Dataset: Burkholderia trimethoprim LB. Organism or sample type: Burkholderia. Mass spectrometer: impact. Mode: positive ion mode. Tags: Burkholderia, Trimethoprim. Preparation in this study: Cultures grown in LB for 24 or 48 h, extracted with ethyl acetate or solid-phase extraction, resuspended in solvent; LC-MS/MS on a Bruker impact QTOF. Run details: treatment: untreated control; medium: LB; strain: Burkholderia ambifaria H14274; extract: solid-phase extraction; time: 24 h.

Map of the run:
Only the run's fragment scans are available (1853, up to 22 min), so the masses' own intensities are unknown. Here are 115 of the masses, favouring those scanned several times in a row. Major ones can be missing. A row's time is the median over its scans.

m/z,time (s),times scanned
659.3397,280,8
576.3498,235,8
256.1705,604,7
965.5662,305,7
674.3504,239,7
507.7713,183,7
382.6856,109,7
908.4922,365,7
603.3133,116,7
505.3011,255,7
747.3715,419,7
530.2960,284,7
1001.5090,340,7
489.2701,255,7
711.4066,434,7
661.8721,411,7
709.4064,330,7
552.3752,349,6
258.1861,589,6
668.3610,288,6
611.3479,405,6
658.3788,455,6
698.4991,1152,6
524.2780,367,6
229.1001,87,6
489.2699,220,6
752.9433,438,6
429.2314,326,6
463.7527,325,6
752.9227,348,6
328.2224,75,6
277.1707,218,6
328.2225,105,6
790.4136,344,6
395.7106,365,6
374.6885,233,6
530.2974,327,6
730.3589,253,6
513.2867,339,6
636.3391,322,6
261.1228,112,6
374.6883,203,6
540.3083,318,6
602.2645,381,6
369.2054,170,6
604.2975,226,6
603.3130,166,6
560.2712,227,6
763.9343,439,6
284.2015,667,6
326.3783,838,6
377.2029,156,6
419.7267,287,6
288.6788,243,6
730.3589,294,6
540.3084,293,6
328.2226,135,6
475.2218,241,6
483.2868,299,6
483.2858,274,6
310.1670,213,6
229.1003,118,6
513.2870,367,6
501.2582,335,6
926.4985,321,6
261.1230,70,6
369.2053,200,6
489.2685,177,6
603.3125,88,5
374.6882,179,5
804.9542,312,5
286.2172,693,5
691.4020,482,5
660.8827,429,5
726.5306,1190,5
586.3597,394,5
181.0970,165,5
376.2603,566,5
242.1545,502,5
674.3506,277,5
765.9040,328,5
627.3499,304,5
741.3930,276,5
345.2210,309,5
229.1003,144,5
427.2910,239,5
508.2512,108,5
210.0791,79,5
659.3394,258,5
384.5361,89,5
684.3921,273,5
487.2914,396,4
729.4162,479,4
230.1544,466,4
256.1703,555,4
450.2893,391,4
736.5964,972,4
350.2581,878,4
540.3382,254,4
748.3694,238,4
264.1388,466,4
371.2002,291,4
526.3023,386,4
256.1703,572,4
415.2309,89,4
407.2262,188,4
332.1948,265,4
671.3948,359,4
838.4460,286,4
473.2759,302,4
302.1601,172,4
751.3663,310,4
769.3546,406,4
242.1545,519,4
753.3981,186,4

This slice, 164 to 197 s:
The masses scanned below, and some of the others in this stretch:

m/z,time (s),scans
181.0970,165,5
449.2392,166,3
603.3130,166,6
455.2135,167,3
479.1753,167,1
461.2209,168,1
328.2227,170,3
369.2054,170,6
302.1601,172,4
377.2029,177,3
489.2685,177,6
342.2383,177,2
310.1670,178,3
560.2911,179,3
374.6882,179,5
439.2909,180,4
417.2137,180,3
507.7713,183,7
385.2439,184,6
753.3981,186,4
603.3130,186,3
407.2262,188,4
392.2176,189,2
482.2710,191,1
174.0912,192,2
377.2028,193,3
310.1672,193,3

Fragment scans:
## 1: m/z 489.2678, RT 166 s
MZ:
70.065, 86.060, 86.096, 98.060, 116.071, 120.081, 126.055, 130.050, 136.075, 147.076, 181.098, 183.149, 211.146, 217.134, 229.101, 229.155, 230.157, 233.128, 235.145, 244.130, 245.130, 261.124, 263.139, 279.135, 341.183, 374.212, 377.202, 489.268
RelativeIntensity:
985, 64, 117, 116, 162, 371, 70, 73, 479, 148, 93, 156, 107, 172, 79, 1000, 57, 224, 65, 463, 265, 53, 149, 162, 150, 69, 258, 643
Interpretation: Best ion formula, uncertain: C25H37N4O6+. (p = 0.68).
Structure candidates for C25H36N4O6 [M+H]+, most likely first:
CC(C)CC(N)C(=O)N1CCCC1C(=O)NC(Cc1ccc(O)cc1)C(=O)N1CCCC1C(=O)O (0.05)
CCC(C)C(N)C(=O)N1CCCC1C(=O)NC(Cc1ccc(O)cc1)C(=O)N1CCCC1C(=O)O (in silico) (0.05)
something else (0.90)
Assigned peaks:
70.065: C4H8N+
86.060: C4H8NO+
86.096: C5H12N+
98.060: C5H8NO+
116.071: C5H10NO2+
120.081: C8H10N+
126.055: C6H8NO2+
130.050: C5H8NO3+
136.075: C8H10NO+
147.076: C5H11N2O3+
181.098: C9H13N2O2+
217.134: C13H17N2O+
229.101: C18H13+
229.155: C11H21N2O3+
233.128: C13H17N2O2+
235.145: C13H19N2O2+
244.130: C10H18N3O4+
245.130: C14H17N2O2+
261.124: C14H17N2O3+
263.139: C14H19N2O3+
279.135: C14H19N2O4+
341.183: C15H25N4O5+
489.268: C25H37N4O6+ (precursor)

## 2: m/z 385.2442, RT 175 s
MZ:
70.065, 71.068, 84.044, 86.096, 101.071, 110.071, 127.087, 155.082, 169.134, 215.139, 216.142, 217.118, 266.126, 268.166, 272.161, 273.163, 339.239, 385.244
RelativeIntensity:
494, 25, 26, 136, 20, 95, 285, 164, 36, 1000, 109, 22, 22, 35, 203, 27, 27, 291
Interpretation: Likely formula C18H32N4O5 ([M+H]+, ion C18H33N4O5+). (p = 0.99). Likely class: Polypeptides.
Structure candidates for C18H32N4O5 [M+H]+, most likely first:
CC(C)CC(N)C(=O)NCC(=O)N1CCCC1C(=O)NC(C(=O)O)C(C)C (in silico) (0.11)
CCC(C)C(N)C(=O)NCC(=O)N1CCCC1C(=O)NC(C(=O)O)C(C)C (in silico) (0.09)
something else (0.80)
Assigned peaks:
70.065: C4H8N+
86.096: C5H12N+
110.071: C5H8N3+
127.087: C6H11N2O+
155.082: C7H11N2O2+
215.139: C10H19N2O3+
272.161: C12H22N3O4+
385.244: C18H33N4O5+ (precursor)

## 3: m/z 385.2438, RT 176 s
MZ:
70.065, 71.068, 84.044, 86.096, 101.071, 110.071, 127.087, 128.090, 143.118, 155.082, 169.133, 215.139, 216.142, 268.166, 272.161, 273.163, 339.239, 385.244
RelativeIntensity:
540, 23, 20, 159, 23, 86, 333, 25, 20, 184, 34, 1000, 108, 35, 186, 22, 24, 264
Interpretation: Likely formula C18H32N4O5 ([M+H]+, ion C18H33N4O5+). (p = 0.99). Likely class: Polypeptides.
Structure candidates for C18H32N4O5 [M+H]+, most likely first:
CC(C)CC(N)C(=O)NCC(=O)N1CCCC1C(=O)NC(C(=O)O)C(C)C (in silico) (0.11)
CCC(C)C(N)C(=O)NCC(=O)N1CCCC1C(=O)NC(C(=O)O)C(C)C (in silico) (0.09)
something else (0.80)
Assigned peaks:
70.065: C4H8N+
86.096: C5H12N+
110.071: C5H8N3+
127.087: C6H11N2O+
155.082: C7H11N2O2+
215.139: C10H19N2O3+
272.161: C12H22N3O4+
385.244: C18H33N4O5+ (precursor)

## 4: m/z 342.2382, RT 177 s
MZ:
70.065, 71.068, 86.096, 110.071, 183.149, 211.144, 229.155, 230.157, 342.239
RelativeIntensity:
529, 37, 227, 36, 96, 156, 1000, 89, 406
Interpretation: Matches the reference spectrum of diprotin A. Formula C17H31N3O4, ion [M+H]+, structure CCC(C)C(N)C(=O)N1CCCC1C(=O)NC(C(=O)O)C(C)CC. Stereochemistry is not determined. Compound class: Carboxylic acids and derivatives.
Assigned peaks:
70.065: C4H8N+
86.096: C5H12N+
211.144: C11H19N2O2+
229.155: C11H21N2O3+
342.239: C17H32N3O4+ (precursor)

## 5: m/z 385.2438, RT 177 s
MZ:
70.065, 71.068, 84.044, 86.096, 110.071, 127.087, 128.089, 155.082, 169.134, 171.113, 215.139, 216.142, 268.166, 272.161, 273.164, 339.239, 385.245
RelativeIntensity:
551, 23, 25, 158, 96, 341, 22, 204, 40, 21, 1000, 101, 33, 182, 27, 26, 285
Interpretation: Likely formula C18H32N4O5 ([M+H]+, ion C18H33N4O5+). (p = 0.99). Likely class: Polypeptides.
Structure candidates for C18H32N4O5 [M+H]+, most likely first:
CC(C)CC(N)C(=O)NCC(=O)N1CCCC1C(=O)NC(C(=O)O)C(C)C (in silico) (0.11)
CCC(C)C(N)C(=O)NCC(=O)N1CCCC1C(=O)NC(C(=O)O)C(C)C (in silico) (0.09)
something else (0.80)
Assigned peaks:
70.065: C4H8N+
86.096: C5H12N+
110.071: C5H8N3+
127.087: C6H11N2O+
155.082: C7H11N2O2+
215.139: C10H19N2O3+
272.161: C12H22N3O4+
385.245: C18H33N4O5+ (precursor)

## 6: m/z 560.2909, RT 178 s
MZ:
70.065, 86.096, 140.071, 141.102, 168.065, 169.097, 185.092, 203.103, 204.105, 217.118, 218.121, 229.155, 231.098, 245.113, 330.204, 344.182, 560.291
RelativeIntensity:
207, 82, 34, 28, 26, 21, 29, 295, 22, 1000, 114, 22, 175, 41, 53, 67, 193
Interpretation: Likely formula C24H41N5O10 ([M+H]+, ion C24H42N5O10+). (p = 0.95). Likely class: Polypeptides.
Structure candidates for C24H41N5O10 [M+H]+, most likely first:
CCC(C)C(NC(=O)C(CCC(=O)O)NC(=O)C(N)C(C)O)C(=O)N1CCCC1C(=O)NC(C(=O)O)C(C)O (in silico) (0.09)
CC(C)CC(NC(=O)C(CCC(=O)O)NC(=O)C(N)C(C)O)C(=O)N1CCCC1C(=O)NC(C(=O)O)C(C)O (in silico) (0.05)
something else (0.86)
Assigned peaks:
70.065: C4H8N+
86.096: C5H12N+
203.103: C8H15N2O4+
217.118: C9H17N2O4+
231.098: C9H15N2O5+
245.113: C10H17N2O5+
330.204: C15H28N3O5+
344.182: C15H26N3O6+
560.291: C24H42N5O10+ (precursor)

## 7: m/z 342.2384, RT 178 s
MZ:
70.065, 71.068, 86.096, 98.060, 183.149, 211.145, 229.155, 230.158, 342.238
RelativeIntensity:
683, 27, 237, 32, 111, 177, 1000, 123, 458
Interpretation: C17H31N3O4, seen as [M+H]+. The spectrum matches diprotin A, CCC(C)C(N)C(=O)N1CCCC1C(=O)NC(C(=O)O)C(C)CC (MSI level 2). A positional isomer or stereoisomer could give the same spectrum. Belongs to Organic acids and derivatives > Carboxylic acids and derivatives.
Assigned peaks:
70.065: C4H8N+
86.096: C5H12N+
98.060: C5H8NO+
211.145: C11H19N2O2+
229.155: C11H21N2O3+
342.238: C17H32N3O4+ (precursor)

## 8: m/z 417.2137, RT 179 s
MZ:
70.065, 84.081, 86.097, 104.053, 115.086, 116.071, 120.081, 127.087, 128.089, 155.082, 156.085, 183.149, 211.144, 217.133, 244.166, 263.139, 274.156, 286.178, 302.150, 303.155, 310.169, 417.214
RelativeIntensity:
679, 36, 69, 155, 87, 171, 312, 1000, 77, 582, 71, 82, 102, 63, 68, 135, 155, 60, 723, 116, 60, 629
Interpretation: Likely formula C21H28N4O5 ([M+H]+, ion C21H29N4O5+). (p = 0.97). Likely class: Polypeptides.
Structure candidates for C21H28N4O5 [M+H]+, most likely first:
NCC(=O)N1CCCC1C(=O)NC(Cc1ccccc1)C(=O)N1CCCC1C(=O)O (in silico) (0.21)
something else (0.79)
Assigned peaks:
70.065: C4H8N+
86.097: C5H12N+
115.086: C5H11N2O+
116.071: C5H10NO2+
120.081: C8H10N+
127.087: C6H11N2O+
155.082: C7H11N2O2+
211.144: C11H19N2O2+
217.133: C13H17N2O+
244.166: C11H22N3O3+
263.139: C14H19N2O3+
274.156: C15H20N3O2+
286.178: C13H24N3O4+
302.150: C16H20N3O3+
417.214: C21H29N4O5+ (precursor)

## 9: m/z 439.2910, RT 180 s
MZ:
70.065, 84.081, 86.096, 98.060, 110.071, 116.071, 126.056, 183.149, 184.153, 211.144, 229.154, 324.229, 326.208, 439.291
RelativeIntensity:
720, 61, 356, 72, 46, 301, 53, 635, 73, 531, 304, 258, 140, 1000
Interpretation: Likely formula C22H38N4O5 ([M+H]+, ion C22H39N4O5+). (p = 0.97). Likely class: Polypeptides.
Structure candidates for C22H38N4O5 [M+H]+, most likely first:
CC(C)CC(N)C(=O)N1CCCC1C(=O)N1CCCC1C(=O)NC(CC(C)C)C(=O)O (0.04)
CCC(C)C(NC(=O)C1CCCN1C(=O)C1CCCN1C(=O)C(N)CC(C)C)C(=O)O (in silico) (0.04)
CCC(C)C(N)C(=O)N1CCCC1C(=O)N1CCCC1C(=O)NC(C(=O)O)C(C)CC (in silico) (0.03)
CCC(C)C(N)C(=O)N1CCCC1C(=O)N1CCCC1C(=O)NC(CC(C)C)C(=O)O (in silico) (0.03)
something else (0.86)
Assigned peaks:
70.065: C4H8N+
84.081: C5H10N+
86.096: C5H12N+
98.060: C5H8NO+
110.071: C5H8N3+
116.071: C5H10NO2+
211.144: C11H19N2O2+
229.154: C11H21N2O3+
324.229: C17H30N3O3+
326.208: C16H28N3O4+
439.291: C22H39N4O5+ (precursor)

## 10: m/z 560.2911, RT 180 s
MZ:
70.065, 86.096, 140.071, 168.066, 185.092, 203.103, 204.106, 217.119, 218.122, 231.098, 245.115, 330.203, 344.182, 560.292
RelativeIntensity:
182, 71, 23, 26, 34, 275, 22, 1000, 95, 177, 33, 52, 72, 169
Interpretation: Likely formula C24H41N5O10 ([M+H]+, ion C24H42N5O10+). (p = 0.98). Likely class: Polypeptides.
Structure candidates for C24H41N5O10 [M+H]+, most likely first:
CCC(C)C(NC(=O)C(CCC(=O)O)NC(=O)C(N)C(C)O)C(=O)N1CCCC1C(=O)NC(C(=O)O)C(C)O (in silico) (0.12)
CC(C)CC(NC(=O)C(CCC(=O)O)NC(=O)C(N)C(C)O)C(=O)N1CCCC1C(=O)NC(C(=O)O)C(C)O (in silico) (0.07)
something else (0.81)
Assigned peaks:
70.065: C4H8N+
86.096: C5H12N+
203.103: C8H15N2O4+
217.119: C9H17N2O4+
231.098: C9H15N2O5+
330.203: C15H28N3O5+
344.182: C15H26N3O6+
560.292: C24H42N5O10+ (precursor)

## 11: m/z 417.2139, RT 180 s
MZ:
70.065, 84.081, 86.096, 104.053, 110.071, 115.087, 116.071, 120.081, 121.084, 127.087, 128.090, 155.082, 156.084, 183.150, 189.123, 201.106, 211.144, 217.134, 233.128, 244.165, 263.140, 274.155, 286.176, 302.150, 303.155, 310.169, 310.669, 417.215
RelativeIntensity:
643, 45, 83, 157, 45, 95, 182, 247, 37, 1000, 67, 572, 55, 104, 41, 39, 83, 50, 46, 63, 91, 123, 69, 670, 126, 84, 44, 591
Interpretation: Likely formula C21H28N4O5 ([M+H]+, ion C21H29N4O5+). (p = 0.98). Likely class: Polypeptides.
Structure candidates for C21H28N4O5 [M+H]+, most likely first:
NCC(=O)N1CCCC1C(=O)NC(Cc1ccccc1)C(=O)N1CCCC1C(=O)O (in silico) (0.17)
something else (0.83)
Assigned peaks:
70.065: C4H8N+
84.081: C5H10N+
86.096: C5H12N+
110.071: C5H8N3+
115.087: C5H11N2O+
116.071: C5H10NO2+
120.081: C8H10N+
127.087: C6H11N2O+
155.082: C7H11N2O2+
189.123: C8H17N2O3+
211.144: C11H19N2O2+
217.134: C13H17N2O+
233.128: C13H17N2O2+
244.165: C11H22N3O3+
263.140: C14H19N2O3+
274.155: C15H20N3O2+
286.176: C13H24N3O4+
302.150: C16H20N3O3+
417.215: C21H29N4O5+ (precursor)

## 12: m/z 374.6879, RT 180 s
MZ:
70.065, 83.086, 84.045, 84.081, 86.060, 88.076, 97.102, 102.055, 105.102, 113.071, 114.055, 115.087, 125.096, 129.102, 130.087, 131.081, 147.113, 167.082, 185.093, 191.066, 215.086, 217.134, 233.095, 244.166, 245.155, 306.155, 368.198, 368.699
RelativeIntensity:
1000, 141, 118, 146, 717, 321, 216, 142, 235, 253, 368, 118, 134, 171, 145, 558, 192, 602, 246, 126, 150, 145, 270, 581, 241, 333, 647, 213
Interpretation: Low-mass fragments fit 131.081 C5H11N2O2+, 115.087 C5H11N2O+, 114.055 C5H8NO2+, 113.071 C5H9N2O+, 105.102 C4H13N2O+, 102.055 C4H8NO2+, 97.102 C7H13+, 88.076 C4H10NO+, 86.060 C4H8NO+, 84.081 C5H10N+, 84.045 C4H6NO+, 83.086 C6H11+, 70.065 C4H8N+. Possible markers: 70.065 (proline immonium).

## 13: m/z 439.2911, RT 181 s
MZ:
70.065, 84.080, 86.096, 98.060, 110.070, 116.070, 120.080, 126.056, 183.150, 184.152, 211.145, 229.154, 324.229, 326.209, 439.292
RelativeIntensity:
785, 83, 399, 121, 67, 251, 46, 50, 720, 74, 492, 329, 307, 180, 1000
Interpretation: Likely formula C22H38N4O5 ([M+H]+, ion C22H39N4O5+). (p = 0.98). Likely class: Polypeptides.
Structure candidates for C22H38N4O5 [M+H]+, most likely first:
CC(C)CC(N)C(=O)N1CCCC1C(=O)N1CCCC1C(=O)NC(CC(C)C)C(=O)O (0.04)
CCC(C)C(NC(=O)C1CCCN1C(=O)C1CCCN1C(=O)C(N)CC(C)C)C(=O)O (in silico) (0.04)
CCC(C)C(N)C(=O)N1CCCC1C(=O)N1CCCC1C(=O)NC(C(=O)O)C(C)CC (in silico) (0.03)
CCC(C)C(N)C(=O)N1CCCC1C(=O)N1CCCC1C(=O)NC(CC(C)C)C(=O)O (in silico) (0.03)
something else (0.86)
Assigned peaks:
70.065: C4H8N+
84.080: C5H10N+
86.096: C5H12N+
98.060: C5H8NO+
110.070: C5H8N3+
116.070: C5H10NO2+
120.080: C8H10N+
126.056: C6H8NO2+
211.145: C11H19N2O2+
229.154: C11H21N2O3+
324.229: C17H30N3O3+
439.292: C22H39N4O5+ (precursor)

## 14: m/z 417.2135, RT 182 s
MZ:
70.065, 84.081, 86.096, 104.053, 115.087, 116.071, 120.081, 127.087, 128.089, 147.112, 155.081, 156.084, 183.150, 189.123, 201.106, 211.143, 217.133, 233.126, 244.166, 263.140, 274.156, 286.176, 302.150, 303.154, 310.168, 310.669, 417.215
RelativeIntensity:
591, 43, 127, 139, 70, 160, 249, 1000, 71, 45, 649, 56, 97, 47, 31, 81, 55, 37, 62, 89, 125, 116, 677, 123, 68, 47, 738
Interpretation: Likely formula C21H28N4O5 ([M+H]+, ion C21H29N4O5+). (p = 0.98). Likely class: Polypeptides.
Structure candidates for C21H28N4O5 [M+H]+, most likely first:
NCC(=O)N1CCCC1C(=O)NC(Cc1ccccc1)C(=O)N1CCCC1C(=O)O (in silico) (0.17)
something else (0.83)
Assigned peaks:
70.065: C4H8N+
84.081: C5H10N+
86.096: C5H12N+
115.087: C5H11N2O+
116.071: C5H10NO2+
120.081: C8H10N+
127.087: C6H11N2O+
147.112: C6H15N2O2+
155.081: C7H11N2O2+
189.123: C8H17N2O3+
211.143: C11H19N2O2+
217.133: C13H17N2O+
244.166: C11H22N3O3+
263.140: C14H19N2O3+
274.156: C15H20N3O2+
286.176: C13H24N3O4+
302.150: C16H20N3O3+
417.215: C21H29N4O5+ (precursor)

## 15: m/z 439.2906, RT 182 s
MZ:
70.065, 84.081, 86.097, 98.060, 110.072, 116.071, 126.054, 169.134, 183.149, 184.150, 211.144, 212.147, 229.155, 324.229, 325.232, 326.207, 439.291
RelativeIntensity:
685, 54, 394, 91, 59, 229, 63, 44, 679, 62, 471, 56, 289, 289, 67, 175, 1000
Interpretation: Likely formula C22H38N4O5 ([M+H]+, ion C22H39N4O5+). (p = 0.97). Likely class: Polypeptides.
Structure candidates for C22H38N4O5 [M+H]+, most likely first:
CC(C)CC(N)C(=O)N1CCCC1C(=O)N1CCCC1C(=O)NC(CC(C)C)C(=O)O (0.04)
CCC(C)C(NC(=O)C1CCCN1C(=O)C1CCCN1C(=O)C(N)CC(C)C)C(=O)O (in silico) (0.04)
CCC(C)C(N)C(=O)N1CCCC1C(=O)N1CCCC1C(=O)NC(C(=O)O)C(C)CC (in silico) (0.03)
CCC(C)C(N)C(=O)N1CCCC1C(=O)N1CCCC1C(=O)NC(CC(C)C)C(=O)O (in silico) (0.03)
something else (0.86)
Assigned peaks:
70.065: C4H8N+
84.081: C5H10N+
86.097: C5H12N+
98.060: C5H8NO+
110.072: C5H8N3+
116.071: C5H10NO2+
126.054: C6H8NO2+
169.134: C9H17N2O+
211.144: C11H19N2O2+
229.155: C11H21N2O3+
324.229: C17H30N3O3+
326.207: C16H28N3O4+
439.291: C22H39N4O5+ (precursor)

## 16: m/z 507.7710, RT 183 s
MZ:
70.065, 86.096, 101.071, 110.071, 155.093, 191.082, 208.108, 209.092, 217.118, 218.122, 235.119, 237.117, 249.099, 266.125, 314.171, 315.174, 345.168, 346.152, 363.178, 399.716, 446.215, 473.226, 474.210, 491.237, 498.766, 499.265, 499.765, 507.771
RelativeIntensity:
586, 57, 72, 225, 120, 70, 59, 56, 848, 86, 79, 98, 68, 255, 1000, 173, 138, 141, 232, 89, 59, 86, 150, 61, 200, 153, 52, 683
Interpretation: Low-mass fragments fit 101.071 C4H9N2O+, 86.096 C5H12N+, 70.065 C4H8N+. Possible markers: 70.065 (proline immonium).

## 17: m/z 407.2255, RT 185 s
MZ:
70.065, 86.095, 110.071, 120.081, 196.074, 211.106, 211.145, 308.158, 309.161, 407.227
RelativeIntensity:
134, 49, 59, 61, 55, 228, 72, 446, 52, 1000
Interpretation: Likely formula C18H32N4O5 ([M+Na]+, ion C18H32N4NaO5+). (p = 0.97). Likely class: Polypeptides.
Structure candidates for C18H32N4O5 [M+Na]+, most likely first:
CCC(C)C(N)C(=O)NCC(=O)N1CCCC1C(=O)NC(C(=O)O)C(C)C (in silico) (0.09)
CC(C)CC(N)C(=O)NCC(=O)N1CCCC1C(=O)NC(C(=O)O)C(C)C (in silico) (0.09)
something else (0.82)
Assigned peaks:
70.065: C4H8N+
110.071: C5H8N3+
120.081: C8H10N+
211.106: C8H16N2NaO3+
308.158: C13H23N3NaO4+ (C5H9NO lost)
407.227: C18H32N4NaO5+ (precursor)

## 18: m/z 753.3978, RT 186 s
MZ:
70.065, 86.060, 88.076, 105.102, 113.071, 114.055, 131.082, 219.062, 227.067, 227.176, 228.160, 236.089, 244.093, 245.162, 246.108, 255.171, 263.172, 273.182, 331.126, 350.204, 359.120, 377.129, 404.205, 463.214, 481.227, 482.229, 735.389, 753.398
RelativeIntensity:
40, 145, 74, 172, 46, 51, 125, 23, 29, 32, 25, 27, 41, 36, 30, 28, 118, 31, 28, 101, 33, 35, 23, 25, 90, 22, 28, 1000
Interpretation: Precursor loses H2O to 735.389. Low-mass fragments fit 114.055 C5H8NO2+, 113.071 C5H9N2O+, 105.102 C4H13N2O+, 88.076 C4H10NO+, 86.060 C4H8NO+, 70.065 C4H8N+. Possible markers: 70.065 (proline immonium).

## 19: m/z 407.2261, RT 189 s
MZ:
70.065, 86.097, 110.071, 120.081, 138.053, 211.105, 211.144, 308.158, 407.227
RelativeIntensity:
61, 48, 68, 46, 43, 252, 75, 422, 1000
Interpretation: Likely formula C18H32N4O5 ([M+Na]+, ion C18H32N4NaO5+). (p = 0.96). Likely class: Polypeptides.
Structure candidates for C18H32N4O5 [M+Na]+, most likely first:
CCC(C)C(N)C(=O)NCC(=O)N1CCCC1C(=O)NC(C(=O)O)C(C)C (in silico) (0.12)
CC(C)CC(N)C(=O)NCC(=O)N1CCCC1C(=O)NC(C(=O)O)C(C)C (in silico) (0.12)
something else (0.76)
Assigned peaks:
70.065: C4H8N+
86.097: C5H12N+
110.071: C5H8N3+
120.081: C8H10N+
138.053: C5H9NNaO2+
211.144: C11H19N2O2+
308.158: C13H23N3NaO4+ (C5H9NO lost)
407.227: C18H32N4NaO5+ (precursor)

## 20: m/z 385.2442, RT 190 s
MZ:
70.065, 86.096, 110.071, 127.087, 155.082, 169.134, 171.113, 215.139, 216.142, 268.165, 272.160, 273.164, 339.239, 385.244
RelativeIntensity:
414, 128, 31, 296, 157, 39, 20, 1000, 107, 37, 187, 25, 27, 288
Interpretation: Likely formula C18H32N4O5 ([M+H]+, ion C18H33N4O5+). (p = 1.00). Likely class: Polypeptides.
Structure candidates for C18H32N4O5 [M+H]+, most likely first:
CC(C)CC(N)C(=O)NCC(=O)N1CCCC1C(=O)NC(C(=O)O)C(C)C (in silico) (0.11)
CCC(C)C(N)C(=O)NCC(=O)N1CCCC1C(=O)NC(C(=O)O)C(C)C (in silico) (0.09)
something else (0.80)
Assigned peaks:
70.065: C4H8N+
86.096: C5H12N+
127.087: C6H11N2O+
155.082: C7H11N2O2+
215.139: C10H19N2O3+
272.160: C12H22N3O4+
385.244: C18H33N4O5+ (precursor)

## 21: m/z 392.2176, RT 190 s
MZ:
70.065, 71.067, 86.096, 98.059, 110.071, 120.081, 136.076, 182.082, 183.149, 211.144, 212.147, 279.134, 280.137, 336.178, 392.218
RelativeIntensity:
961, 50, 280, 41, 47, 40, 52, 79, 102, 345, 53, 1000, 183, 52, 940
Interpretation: Tentatively Ile-Pro-Tyr, CCC(C)C(N)C(=O)N1CCCC1C(=O)NC(Cc1ccc(O)cc1)C(=O)O or a related isomer (C20H29N3O5, [M+H]+). (p = 0.53). Likely class: Carboxylic acids and derivatives.
Structure candidates for C20H29N3O5 [M+H]+, most likely first:
Ile-Pro-Tyr, CCC(C)C(N)C(=O)N1CCCC1C(=O)NC(Cc1ccc(O)cc1)C(=O)O (0.29)
Leu-Pro-Tyr, CC(C)CC(N)C(=O)N1CCCC1C(=O)NC(Cc1ccc(O)cc1)C(=O)O (0.15)
something else (0.56)
Assigned peaks:
70.065: C4H8N+
86.096: C5H12N+
98.059: C5H8NO+
110.071: C5H8N3+
120.081: C8H10N+
136.076: C8H10NO+
182.082: C9H12NO3+
211.144: C11H19N2O2+
279.134: C14H19N2O4+
392.218: C20H30N3O5+ (precursor)

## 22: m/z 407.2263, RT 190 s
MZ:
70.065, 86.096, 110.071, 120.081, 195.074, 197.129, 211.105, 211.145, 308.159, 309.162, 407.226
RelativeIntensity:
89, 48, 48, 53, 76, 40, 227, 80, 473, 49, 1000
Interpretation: Likely formula C18H32N4O5 ([M+Na]+, ion C18H32N4NaO5+). (p = 0.98). Likely class: Polypeptides.
Structure candidates for C18H32N4O5 [M+Na]+, most likely first:
CCC(C)C(N)C(=O)NCC(=O)N1CCCC1C(=O)NC(C(=O)O)C(C)C (in silico) (0.09)
CC(C)CC(N)C(=O)NCC(=O)N1CCCC1C(=O)NC(C(=O)O)C(C)C (in silico) (0.09)
something else (0.82)
Assigned peaks:
70.065: C4H8N+
86.096: C5H12N+
110.071: C5H8N3+
120.081: C8H10N+
197.129: C10H17N2O2+
407.226: C18H32N4NaO5+ (precursor)

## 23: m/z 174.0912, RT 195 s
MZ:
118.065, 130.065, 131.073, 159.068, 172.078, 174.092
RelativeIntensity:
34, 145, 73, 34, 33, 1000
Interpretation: The ion is C11H12NO+. (p = 1.00).
Assigned peaks:
118.065: C8H8N+ (C3H4O lost)
130.065: C9H8N+ (C2H4O lost)
131.073: C9H9N+•
159.068: C10H9NO+•
174.092: C11H12NO+ (precursor)

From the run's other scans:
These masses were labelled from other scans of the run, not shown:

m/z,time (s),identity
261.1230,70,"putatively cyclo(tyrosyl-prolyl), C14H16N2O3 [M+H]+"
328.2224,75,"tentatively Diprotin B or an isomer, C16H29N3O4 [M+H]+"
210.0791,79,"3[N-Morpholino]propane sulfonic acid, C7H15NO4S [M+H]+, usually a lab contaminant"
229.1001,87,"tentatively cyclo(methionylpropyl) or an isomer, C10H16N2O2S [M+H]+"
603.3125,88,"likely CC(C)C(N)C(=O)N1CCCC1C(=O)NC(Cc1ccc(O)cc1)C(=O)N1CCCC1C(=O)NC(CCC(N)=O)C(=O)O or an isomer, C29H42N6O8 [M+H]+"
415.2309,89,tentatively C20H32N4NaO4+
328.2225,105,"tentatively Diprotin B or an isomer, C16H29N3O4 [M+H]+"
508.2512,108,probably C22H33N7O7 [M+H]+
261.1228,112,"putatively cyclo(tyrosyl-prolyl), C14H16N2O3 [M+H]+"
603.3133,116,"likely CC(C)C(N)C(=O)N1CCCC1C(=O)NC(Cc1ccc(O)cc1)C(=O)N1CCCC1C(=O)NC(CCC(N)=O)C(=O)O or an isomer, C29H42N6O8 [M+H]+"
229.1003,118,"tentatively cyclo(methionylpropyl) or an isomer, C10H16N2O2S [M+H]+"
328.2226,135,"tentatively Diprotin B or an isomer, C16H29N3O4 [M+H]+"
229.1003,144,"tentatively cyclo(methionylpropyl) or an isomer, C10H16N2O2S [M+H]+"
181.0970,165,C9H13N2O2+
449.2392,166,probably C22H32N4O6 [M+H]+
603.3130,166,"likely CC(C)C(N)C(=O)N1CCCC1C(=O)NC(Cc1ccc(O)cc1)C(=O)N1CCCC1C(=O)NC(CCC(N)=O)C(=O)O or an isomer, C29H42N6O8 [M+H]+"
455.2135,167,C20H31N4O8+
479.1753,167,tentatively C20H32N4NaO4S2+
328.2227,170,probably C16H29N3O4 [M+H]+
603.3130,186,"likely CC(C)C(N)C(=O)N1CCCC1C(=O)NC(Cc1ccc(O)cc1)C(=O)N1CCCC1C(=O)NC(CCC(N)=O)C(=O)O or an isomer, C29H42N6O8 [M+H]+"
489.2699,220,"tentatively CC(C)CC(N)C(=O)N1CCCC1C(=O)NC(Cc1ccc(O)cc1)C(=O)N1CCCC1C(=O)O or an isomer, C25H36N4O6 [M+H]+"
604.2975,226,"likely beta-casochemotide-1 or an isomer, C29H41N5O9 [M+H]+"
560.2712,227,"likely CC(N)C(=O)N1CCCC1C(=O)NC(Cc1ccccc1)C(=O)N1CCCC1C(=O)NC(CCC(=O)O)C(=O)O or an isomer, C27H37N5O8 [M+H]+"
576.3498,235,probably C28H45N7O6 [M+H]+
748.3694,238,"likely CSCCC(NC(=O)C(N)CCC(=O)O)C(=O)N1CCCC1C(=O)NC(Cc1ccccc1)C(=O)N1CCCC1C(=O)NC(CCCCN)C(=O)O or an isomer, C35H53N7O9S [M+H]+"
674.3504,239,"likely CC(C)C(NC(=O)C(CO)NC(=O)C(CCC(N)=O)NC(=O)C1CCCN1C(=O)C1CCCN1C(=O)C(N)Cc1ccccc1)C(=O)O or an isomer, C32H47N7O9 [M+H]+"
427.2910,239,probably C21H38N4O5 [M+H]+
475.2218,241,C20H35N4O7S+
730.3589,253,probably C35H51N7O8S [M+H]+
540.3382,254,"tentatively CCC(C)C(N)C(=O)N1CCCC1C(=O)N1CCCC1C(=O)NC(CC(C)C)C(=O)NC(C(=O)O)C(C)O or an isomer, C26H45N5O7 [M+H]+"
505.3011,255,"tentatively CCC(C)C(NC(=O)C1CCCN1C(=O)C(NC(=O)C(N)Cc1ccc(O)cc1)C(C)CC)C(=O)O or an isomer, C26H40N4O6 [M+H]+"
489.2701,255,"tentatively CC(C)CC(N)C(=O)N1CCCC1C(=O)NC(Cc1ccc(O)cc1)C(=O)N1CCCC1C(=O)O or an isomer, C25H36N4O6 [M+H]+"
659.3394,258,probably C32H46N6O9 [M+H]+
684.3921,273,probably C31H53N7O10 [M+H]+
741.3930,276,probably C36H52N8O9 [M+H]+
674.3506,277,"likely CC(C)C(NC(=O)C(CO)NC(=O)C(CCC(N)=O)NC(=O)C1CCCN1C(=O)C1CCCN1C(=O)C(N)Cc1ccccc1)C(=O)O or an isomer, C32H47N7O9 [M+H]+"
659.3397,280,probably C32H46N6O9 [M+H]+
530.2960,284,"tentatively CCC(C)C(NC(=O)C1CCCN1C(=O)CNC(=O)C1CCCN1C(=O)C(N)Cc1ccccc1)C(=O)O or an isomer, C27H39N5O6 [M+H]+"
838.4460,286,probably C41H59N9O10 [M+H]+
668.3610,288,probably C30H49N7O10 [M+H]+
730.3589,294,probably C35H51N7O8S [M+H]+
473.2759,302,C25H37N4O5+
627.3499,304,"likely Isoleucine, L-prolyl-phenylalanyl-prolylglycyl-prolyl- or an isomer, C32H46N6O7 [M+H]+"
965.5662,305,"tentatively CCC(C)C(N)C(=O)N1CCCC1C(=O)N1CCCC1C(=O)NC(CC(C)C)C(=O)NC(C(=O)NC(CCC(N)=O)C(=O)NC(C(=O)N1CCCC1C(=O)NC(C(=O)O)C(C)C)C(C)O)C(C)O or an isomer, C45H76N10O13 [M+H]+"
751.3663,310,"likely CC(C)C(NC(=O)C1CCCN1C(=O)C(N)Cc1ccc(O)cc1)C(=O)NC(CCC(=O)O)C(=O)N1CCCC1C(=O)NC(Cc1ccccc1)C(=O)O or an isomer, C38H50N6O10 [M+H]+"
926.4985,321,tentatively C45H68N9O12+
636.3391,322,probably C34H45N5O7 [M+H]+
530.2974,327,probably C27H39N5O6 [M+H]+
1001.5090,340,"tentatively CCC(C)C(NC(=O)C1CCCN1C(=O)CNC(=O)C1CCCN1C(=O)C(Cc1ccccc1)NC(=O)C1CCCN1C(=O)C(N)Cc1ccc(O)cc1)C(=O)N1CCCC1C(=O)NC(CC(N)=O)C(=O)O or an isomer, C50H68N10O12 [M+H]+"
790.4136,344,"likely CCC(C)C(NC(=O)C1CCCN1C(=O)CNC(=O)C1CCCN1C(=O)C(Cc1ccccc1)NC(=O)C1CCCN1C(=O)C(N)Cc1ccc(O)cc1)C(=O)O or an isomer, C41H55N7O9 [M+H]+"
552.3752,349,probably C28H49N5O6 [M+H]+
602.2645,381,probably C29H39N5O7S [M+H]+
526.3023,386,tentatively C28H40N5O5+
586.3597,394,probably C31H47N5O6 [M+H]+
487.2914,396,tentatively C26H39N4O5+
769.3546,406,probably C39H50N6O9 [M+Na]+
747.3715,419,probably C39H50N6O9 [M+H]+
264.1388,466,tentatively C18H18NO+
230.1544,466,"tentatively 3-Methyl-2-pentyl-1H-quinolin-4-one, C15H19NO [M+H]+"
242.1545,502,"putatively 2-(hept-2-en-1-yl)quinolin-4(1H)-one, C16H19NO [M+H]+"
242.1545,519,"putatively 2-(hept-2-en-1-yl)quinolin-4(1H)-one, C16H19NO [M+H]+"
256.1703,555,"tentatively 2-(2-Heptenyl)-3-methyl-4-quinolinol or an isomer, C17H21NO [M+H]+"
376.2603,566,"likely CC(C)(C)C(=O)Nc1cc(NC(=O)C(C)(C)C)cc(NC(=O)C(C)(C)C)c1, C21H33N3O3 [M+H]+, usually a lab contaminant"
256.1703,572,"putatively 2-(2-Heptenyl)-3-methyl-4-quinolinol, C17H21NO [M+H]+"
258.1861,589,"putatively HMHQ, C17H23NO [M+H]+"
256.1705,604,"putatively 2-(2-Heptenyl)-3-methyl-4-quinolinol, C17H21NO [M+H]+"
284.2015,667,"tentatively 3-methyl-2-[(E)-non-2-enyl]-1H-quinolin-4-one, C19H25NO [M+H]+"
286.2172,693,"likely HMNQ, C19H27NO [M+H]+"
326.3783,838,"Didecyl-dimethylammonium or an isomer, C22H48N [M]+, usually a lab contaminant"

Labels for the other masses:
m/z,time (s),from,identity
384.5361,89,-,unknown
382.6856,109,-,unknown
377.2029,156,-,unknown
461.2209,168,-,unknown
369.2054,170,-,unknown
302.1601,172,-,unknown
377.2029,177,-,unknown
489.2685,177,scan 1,tentatively C25H37N4O6+
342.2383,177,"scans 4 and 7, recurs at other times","putatively diprotin A or an isomer, C17H31N3O4 [M+H]+ (perhaps background, or a peak's tail)"
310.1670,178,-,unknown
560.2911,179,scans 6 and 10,probably C24H41N5O10 [M+H]+
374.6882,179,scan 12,unknown
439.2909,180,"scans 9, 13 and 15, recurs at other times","probably C22H38N4O5 [M+H]+ (perhaps background, or a peak's tail)"
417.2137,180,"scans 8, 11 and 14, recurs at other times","probably C21H28N4O5 [M+H]+ (perhaps background, or a peak's tail)"
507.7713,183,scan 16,unknown
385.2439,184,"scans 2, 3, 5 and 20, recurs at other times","probably C18H32N4O5 [M+H]+ (perhaps background, or a peak's tail)"
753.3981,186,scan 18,unknown
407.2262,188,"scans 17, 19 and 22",probably C18H32N4O5 [M+Na]+
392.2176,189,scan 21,"tentatively Ile-Pro-Tyr or an isomer, C20H29N3O5 [M+H]+"
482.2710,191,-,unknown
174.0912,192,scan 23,C11H12NO+
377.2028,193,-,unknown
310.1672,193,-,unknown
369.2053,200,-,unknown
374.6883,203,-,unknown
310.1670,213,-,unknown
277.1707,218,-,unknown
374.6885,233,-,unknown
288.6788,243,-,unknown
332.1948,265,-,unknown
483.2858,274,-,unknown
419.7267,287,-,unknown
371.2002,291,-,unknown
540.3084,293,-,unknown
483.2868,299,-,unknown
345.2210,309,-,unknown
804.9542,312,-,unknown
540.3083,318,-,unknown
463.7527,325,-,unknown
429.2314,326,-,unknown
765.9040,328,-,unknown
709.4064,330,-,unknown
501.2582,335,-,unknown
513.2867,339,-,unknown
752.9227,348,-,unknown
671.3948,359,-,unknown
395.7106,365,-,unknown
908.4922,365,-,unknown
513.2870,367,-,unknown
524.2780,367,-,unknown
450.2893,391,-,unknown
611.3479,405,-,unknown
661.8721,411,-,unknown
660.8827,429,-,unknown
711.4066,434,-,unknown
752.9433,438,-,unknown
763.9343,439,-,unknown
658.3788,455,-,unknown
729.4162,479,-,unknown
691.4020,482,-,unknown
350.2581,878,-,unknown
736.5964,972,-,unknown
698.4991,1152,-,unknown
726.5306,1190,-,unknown